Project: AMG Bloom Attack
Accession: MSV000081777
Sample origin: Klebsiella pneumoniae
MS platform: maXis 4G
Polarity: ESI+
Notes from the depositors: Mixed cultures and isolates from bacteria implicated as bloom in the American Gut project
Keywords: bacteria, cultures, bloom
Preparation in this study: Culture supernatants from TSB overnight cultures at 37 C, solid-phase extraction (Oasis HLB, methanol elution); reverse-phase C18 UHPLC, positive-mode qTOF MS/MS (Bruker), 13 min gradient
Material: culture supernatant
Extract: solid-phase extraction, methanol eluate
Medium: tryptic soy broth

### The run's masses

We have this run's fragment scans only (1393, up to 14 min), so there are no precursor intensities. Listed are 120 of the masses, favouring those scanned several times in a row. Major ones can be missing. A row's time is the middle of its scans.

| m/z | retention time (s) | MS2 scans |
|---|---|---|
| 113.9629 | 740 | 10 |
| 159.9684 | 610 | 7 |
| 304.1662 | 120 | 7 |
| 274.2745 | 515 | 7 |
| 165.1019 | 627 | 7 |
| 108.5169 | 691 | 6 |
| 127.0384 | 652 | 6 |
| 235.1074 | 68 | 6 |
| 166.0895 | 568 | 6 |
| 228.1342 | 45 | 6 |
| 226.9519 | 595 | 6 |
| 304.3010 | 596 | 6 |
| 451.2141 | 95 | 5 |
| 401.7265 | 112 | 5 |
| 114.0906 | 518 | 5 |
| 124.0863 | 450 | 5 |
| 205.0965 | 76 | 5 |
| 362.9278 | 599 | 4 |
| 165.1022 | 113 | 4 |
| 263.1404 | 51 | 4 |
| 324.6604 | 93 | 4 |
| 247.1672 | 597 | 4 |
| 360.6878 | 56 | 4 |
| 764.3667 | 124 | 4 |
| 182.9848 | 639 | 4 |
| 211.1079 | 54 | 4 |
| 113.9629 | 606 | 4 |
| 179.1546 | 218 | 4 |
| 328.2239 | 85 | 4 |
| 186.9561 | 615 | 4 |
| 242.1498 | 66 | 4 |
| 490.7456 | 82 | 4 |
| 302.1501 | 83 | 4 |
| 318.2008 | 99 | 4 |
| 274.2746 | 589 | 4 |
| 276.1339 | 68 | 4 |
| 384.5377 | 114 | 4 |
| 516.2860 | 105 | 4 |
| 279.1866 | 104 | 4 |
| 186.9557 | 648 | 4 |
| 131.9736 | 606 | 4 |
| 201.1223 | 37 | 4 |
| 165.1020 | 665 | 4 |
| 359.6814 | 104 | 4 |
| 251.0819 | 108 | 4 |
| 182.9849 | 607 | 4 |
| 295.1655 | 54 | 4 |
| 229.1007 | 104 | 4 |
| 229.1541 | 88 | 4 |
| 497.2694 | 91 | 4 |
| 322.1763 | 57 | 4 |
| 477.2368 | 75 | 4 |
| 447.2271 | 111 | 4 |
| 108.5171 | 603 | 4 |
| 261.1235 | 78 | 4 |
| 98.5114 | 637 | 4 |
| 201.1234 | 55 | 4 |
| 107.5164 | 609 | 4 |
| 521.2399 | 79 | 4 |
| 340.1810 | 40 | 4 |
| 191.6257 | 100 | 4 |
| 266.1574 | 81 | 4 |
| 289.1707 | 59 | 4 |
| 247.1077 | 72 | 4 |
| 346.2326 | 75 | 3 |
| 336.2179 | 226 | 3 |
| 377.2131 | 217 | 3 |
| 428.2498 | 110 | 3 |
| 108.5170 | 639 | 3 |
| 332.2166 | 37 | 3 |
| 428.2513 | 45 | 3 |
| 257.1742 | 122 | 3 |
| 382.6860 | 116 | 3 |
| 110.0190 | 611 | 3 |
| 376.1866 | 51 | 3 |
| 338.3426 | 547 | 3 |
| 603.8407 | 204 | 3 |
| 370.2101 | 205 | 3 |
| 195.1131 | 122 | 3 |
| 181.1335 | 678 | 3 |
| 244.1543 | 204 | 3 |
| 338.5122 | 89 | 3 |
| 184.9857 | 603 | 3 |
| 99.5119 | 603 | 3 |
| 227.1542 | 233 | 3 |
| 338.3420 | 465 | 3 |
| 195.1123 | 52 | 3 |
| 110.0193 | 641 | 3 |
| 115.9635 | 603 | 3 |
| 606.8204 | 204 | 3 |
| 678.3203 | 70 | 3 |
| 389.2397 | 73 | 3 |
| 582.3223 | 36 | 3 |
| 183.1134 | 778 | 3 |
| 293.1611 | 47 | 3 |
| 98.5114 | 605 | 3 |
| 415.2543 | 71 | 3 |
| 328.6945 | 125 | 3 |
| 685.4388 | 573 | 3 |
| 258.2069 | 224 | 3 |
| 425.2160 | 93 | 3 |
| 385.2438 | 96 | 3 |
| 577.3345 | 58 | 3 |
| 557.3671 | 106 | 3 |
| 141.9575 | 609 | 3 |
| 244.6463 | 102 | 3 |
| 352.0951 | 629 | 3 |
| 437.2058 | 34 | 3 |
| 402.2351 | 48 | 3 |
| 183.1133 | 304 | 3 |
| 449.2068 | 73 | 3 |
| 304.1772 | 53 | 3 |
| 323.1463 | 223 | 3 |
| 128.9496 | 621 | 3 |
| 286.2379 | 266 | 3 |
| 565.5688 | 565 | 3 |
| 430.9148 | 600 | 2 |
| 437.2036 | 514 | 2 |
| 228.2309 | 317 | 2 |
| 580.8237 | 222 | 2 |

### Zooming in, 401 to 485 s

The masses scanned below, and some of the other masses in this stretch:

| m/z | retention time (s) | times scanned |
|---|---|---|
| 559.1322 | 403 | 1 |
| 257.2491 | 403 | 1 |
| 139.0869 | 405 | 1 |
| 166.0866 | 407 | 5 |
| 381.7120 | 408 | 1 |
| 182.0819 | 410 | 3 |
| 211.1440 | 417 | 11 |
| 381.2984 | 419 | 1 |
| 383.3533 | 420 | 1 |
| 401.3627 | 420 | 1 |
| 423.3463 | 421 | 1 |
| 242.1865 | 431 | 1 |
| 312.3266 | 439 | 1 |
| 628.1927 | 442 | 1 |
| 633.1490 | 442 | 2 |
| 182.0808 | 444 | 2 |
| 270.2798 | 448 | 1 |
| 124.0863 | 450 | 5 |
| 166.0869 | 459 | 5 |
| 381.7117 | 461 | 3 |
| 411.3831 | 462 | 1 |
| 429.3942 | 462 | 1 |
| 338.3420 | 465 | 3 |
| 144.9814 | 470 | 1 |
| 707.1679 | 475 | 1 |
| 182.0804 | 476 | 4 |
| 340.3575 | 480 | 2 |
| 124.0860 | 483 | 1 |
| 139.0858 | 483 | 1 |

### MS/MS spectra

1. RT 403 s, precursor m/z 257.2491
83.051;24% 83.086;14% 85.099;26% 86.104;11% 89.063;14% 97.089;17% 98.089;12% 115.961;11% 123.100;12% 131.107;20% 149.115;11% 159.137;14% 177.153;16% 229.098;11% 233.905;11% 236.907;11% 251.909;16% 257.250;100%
Low-mass fragments fit 83.086 C6H11+. Formula: undetermined. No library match.

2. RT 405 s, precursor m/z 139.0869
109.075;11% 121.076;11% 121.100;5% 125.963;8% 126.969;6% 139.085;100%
Likely formula C7H10N2O ([M+H]+, ion C7H11N2O+).
Structure candidates for C7H10N2O [M+H]+, most likely first:
- (5,6-dimethylpyrimidin-4-yl)methanol, Cc1ncnc(CO)c1C: 0.11
- [(2-methyl-3-pyridinyl)amino]methanol, Cc1ncccc1NCO: 0.06
- (2,5-dimethylpyrimidin-4-yl)methanol, Cc1ncc(C)c(CO)n1: 0.05
- not listed: 0.78
Annotated peaks:
- 109.075 C6H9N2+ (CH2O lost)
- 121.076 C7H9N2+ (H2O lost)
- 139.085 C7H11N2O+ (precursor)

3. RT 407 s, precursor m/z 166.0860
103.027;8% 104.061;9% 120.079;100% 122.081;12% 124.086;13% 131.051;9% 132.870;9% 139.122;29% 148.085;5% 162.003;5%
The ion is C9H12NO2+. A better scan would help confirm this.

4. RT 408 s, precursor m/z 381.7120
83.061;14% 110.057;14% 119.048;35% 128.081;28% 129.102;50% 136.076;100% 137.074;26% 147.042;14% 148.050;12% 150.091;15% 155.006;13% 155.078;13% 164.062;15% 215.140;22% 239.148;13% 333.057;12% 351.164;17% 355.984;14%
Low-mass fragments fit 83.061 C4H7N2+. Formula: undetermined. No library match.

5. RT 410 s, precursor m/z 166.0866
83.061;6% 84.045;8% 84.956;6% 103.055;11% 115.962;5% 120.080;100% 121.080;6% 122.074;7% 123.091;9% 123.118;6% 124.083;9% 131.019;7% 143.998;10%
Likely formula C9H11NO2 ([M+H]+, ion C9H12NO2+).
Structure candidates for C9H11NO2 [M+H]+, most likely first:
- Phenylalanine, NC(Cc1ccccc1)C(=O)O: 0.29
- not listed: 0.71
Annotated peaks:
- 84.045 C4H6NO+ (C5H6O lost)
- 103.055 C8H7+ (CH5NO2 lost)
- 120.080 C8H10N+ (CH2O2 lost)

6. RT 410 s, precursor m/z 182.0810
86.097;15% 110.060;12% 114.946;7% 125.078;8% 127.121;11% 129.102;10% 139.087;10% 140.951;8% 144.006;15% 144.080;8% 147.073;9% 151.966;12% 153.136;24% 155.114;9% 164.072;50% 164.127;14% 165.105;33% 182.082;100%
Ion formula probably C9H12NO3+.

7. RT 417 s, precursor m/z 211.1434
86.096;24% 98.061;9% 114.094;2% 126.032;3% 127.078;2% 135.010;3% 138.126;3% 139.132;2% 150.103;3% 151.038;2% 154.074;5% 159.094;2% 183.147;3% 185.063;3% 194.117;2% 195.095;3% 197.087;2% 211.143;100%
Ion formula probably C11H19N2O2+.
Structure candidates for C11H18N2O2 [M+H]+, most likely first:
- Cyclo(proline-leucine), CC(C)CC1NC(=O)C2CCCN2C1=O: 0.14
- CCCCC1NC(=O)C2CCCN2C1=O: 0.05
- not listed: 0.81
Annotated peaks:
- 86.096 C5H12N+
- 98.061 C5H8NO+
- 138.126 C9H16N+ (C2H3NO2 lost)
- 183.147 C10H19N2O+ (CO lost)
- 194.117 C11H16NO2+ (NH3 lost)
- 211.143 C11H19N2O2+ (precursor)

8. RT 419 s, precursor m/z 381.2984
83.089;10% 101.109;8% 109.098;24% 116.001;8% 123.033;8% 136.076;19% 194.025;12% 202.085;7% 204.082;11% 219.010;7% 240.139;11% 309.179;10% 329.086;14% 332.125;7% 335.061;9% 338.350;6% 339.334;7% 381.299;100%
The ion is C21H42NaO4+. Another ion of the same compound would help confirm this.

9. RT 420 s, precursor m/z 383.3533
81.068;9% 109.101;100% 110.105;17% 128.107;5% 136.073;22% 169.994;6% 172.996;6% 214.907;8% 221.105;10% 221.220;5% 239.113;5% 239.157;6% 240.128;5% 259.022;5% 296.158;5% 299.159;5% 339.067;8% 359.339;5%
The ion is C24H47O3+. A better scan would help confirm this.
Annotated peaks:
- 81.068 C6H9+
- 109.101 C8H13+

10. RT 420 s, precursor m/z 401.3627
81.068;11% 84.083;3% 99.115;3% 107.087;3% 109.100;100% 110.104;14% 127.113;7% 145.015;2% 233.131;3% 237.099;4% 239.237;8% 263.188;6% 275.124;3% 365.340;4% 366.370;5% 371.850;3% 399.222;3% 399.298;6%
Ion formula probably C24H49O4+. Another ion of the same compound would help confirm this.
Annotated peaks:
- 81.068 C6H9+
- 109.100 C8H13+
- 127.113 C8H15O+
- 239.237 C16H31O+
- 365.340 C24H45O2+ (2 H2O lost)

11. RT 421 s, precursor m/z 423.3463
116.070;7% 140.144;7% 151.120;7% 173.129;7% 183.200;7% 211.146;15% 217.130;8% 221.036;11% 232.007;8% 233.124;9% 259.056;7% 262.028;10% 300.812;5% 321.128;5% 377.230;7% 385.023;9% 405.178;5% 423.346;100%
Ion formula probably C24H48NaO4+. Another ion of the same compound would help confirm this.

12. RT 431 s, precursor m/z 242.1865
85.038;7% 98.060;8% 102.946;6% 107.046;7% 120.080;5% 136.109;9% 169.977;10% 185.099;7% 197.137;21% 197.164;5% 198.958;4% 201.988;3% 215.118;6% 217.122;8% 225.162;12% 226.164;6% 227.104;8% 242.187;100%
Ion formula probably C12H24N3O2+. A better scan would help confirm this.

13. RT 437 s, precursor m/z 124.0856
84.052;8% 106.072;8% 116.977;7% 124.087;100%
The ion is C6H10N3+. A better scan would help confirm this.

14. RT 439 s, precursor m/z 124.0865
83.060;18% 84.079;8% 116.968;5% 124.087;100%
The ion is C6H10N3+.
Annotated peaks:
- 83.060 C4H7N2+ (C2H3N lost)
- 84.079 C5H10N+ (CN2 lost)
- 124.087 C6H10N3+ (precursor)

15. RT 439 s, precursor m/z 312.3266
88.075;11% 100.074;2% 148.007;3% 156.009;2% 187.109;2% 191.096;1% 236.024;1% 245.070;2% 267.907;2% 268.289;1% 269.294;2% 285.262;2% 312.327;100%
The ion is C20H42NO+. A better scan would help confirm this.

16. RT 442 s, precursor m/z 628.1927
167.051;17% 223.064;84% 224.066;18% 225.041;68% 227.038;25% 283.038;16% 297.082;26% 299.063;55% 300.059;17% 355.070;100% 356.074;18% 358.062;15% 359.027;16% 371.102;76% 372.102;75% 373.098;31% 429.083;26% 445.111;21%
Likely siloxane background ion.

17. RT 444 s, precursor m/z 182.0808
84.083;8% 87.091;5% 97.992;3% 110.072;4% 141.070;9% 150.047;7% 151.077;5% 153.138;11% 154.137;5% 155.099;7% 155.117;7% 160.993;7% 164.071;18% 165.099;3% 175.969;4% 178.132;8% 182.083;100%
Formula: undetermined. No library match.

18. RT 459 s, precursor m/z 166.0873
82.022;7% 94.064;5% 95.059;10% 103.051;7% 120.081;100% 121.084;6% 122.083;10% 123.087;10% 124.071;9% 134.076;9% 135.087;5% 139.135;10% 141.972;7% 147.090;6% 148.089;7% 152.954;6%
Likely formula C9H11NO2 ([M+H]+, ion C9H12NO2+).
Structure candidates for C9H11NO2 [M+H]+, most likely first:
- Phenylalanine, NC(Cc1ccccc1)C(=O)O: 0.13
- not listed: 0.87
Annotated peaks:
- 94.064 C6H8N+ (C3H4O2 lost)
- 120.081 C8H10N+ (CH2O2 lost)

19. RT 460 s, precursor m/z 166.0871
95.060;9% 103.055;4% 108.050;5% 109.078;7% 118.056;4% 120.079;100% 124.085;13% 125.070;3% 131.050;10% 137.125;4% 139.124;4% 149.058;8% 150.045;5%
[M+H]+ of C9H11NO2, probably Phenylalanine, NC(Cc1ccccc1)C(=O)O. Likely class: Carboxylic acids and derivatives. A better scan would help confirm this.
Structure candidates for C9H11NO2 [M+H]+, most likely first:
- Phenylalanine, NC(Cc1ccccc1)C(=O)O: 0.89
- not listed: 0.11
Annotated peaks:
- 103.055 C8H7+ (CH5NO2 lost)
- 120.079 C8H10N+ phenylalanine immonium
- 131.050 C9H7O+ (H2O + NH3 lost)
- 149.058 C9H9O2+ (NH3 lost)

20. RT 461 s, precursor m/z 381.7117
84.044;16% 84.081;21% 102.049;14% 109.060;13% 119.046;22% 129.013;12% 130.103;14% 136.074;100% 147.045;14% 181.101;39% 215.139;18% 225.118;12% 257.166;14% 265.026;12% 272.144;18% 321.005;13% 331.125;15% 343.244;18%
Low-mass fragments fit 84.081 C5H10N+, 84.044 C4H6NO+. Formula: undetermined. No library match.

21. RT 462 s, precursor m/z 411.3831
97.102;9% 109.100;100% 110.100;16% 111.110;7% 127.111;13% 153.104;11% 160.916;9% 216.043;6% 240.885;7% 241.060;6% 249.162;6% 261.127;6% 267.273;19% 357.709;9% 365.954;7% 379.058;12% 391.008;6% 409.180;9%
Ion formula probably C26H51O3+.
Annotated peaks:
- 97.102 C7H13+
- 109.100 C8H13+
- 127.111 C8H15O+

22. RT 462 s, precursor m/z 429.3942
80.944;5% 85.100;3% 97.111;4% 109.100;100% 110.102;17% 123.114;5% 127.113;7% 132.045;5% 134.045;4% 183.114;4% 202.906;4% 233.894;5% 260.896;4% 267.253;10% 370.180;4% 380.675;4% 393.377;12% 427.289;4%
Ion formula probably C26H53O4+. Another ion of the same compound would help confirm this.
Annotated peaks:
- 109.100 C8H13+
- 127.113 C8H15O+

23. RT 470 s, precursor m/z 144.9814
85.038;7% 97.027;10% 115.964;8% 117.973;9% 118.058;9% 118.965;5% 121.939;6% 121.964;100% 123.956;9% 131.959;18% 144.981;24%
Likely inorganic or metal-containing ion.

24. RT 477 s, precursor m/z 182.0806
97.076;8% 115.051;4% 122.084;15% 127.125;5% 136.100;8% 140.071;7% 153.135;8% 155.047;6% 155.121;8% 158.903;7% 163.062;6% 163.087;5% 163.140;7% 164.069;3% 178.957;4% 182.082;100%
Ion formula probably C9H12NO3+. A better scan would help confirm this.

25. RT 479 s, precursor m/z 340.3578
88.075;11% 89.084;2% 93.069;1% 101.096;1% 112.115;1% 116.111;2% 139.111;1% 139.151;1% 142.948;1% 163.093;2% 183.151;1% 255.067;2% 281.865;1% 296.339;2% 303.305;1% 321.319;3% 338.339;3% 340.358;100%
Ion formula probably C22H46NO+.

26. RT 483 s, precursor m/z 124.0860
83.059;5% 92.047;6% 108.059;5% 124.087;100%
The ion is C6H10N3+. A better scan would help confirm this.

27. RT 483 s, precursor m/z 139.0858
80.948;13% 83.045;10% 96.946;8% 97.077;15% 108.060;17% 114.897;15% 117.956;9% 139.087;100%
Ion formula probably C7H11N2O+. A better scan would help confirm this.

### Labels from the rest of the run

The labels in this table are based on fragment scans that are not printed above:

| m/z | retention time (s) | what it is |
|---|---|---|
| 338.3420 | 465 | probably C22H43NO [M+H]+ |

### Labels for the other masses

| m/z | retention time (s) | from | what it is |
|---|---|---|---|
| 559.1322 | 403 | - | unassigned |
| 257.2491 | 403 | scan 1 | unassigned |
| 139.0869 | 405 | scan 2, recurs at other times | probably C7H10N2O [M+H]+ (perhaps background, or a peak's tail) |
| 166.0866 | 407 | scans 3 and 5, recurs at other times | probably C9H11NO2 [M+H]+ (perhaps background, or a peak's tail) |
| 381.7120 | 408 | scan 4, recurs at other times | unassigned (perhaps background, or a peak's tail) |
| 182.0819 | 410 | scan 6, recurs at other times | tentatively C9H12NO3+ (perhaps background, or a peak's tail) |
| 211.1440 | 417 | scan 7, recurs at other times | tentatively C11H19N2O2+ (perhaps background, or a peak's tail) |
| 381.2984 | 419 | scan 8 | probably C21H42NaO4+ |
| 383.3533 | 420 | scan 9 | probably C24H47O3+ |
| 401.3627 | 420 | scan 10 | tentatively C24H49O4+ |
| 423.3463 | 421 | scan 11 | tentatively C24H48NaO4+ |
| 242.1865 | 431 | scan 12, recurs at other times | tentatively C12H24N3O2+ (perhaps background, or a peak's tail) |
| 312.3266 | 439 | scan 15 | probably C20H42NO+ |
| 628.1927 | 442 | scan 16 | probably a siloxane background ion |
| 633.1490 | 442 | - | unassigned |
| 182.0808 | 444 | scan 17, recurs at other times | unassigned (perhaps background, or a peak's tail) |
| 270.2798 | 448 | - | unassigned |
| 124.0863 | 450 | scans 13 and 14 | probably C6H10N3+ |
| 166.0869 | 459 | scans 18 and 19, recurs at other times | likely Phenylalanine, C9H11NO2 [M+H]+ (perhaps background, or a peak's tail) |
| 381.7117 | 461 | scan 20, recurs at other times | unassigned (perhaps background, or a peak's tail) |
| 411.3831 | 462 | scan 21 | tentatively C26H51O3+ |
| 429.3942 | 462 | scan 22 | tentatively C26H53O4+ |
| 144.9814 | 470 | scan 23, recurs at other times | probably an inorganic or metal-containing ion (perhaps background, or a peak's tail) |
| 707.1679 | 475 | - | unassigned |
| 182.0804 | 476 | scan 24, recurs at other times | tentatively C9H12NO3+ (perhaps background, or a peak's tail) |
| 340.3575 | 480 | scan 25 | tentatively C22H46NO+ |
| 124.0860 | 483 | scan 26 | probably C6H10N3+ |
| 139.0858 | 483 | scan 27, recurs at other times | tentatively C7H11N2O+ (perhaps background, or a peak's tail) |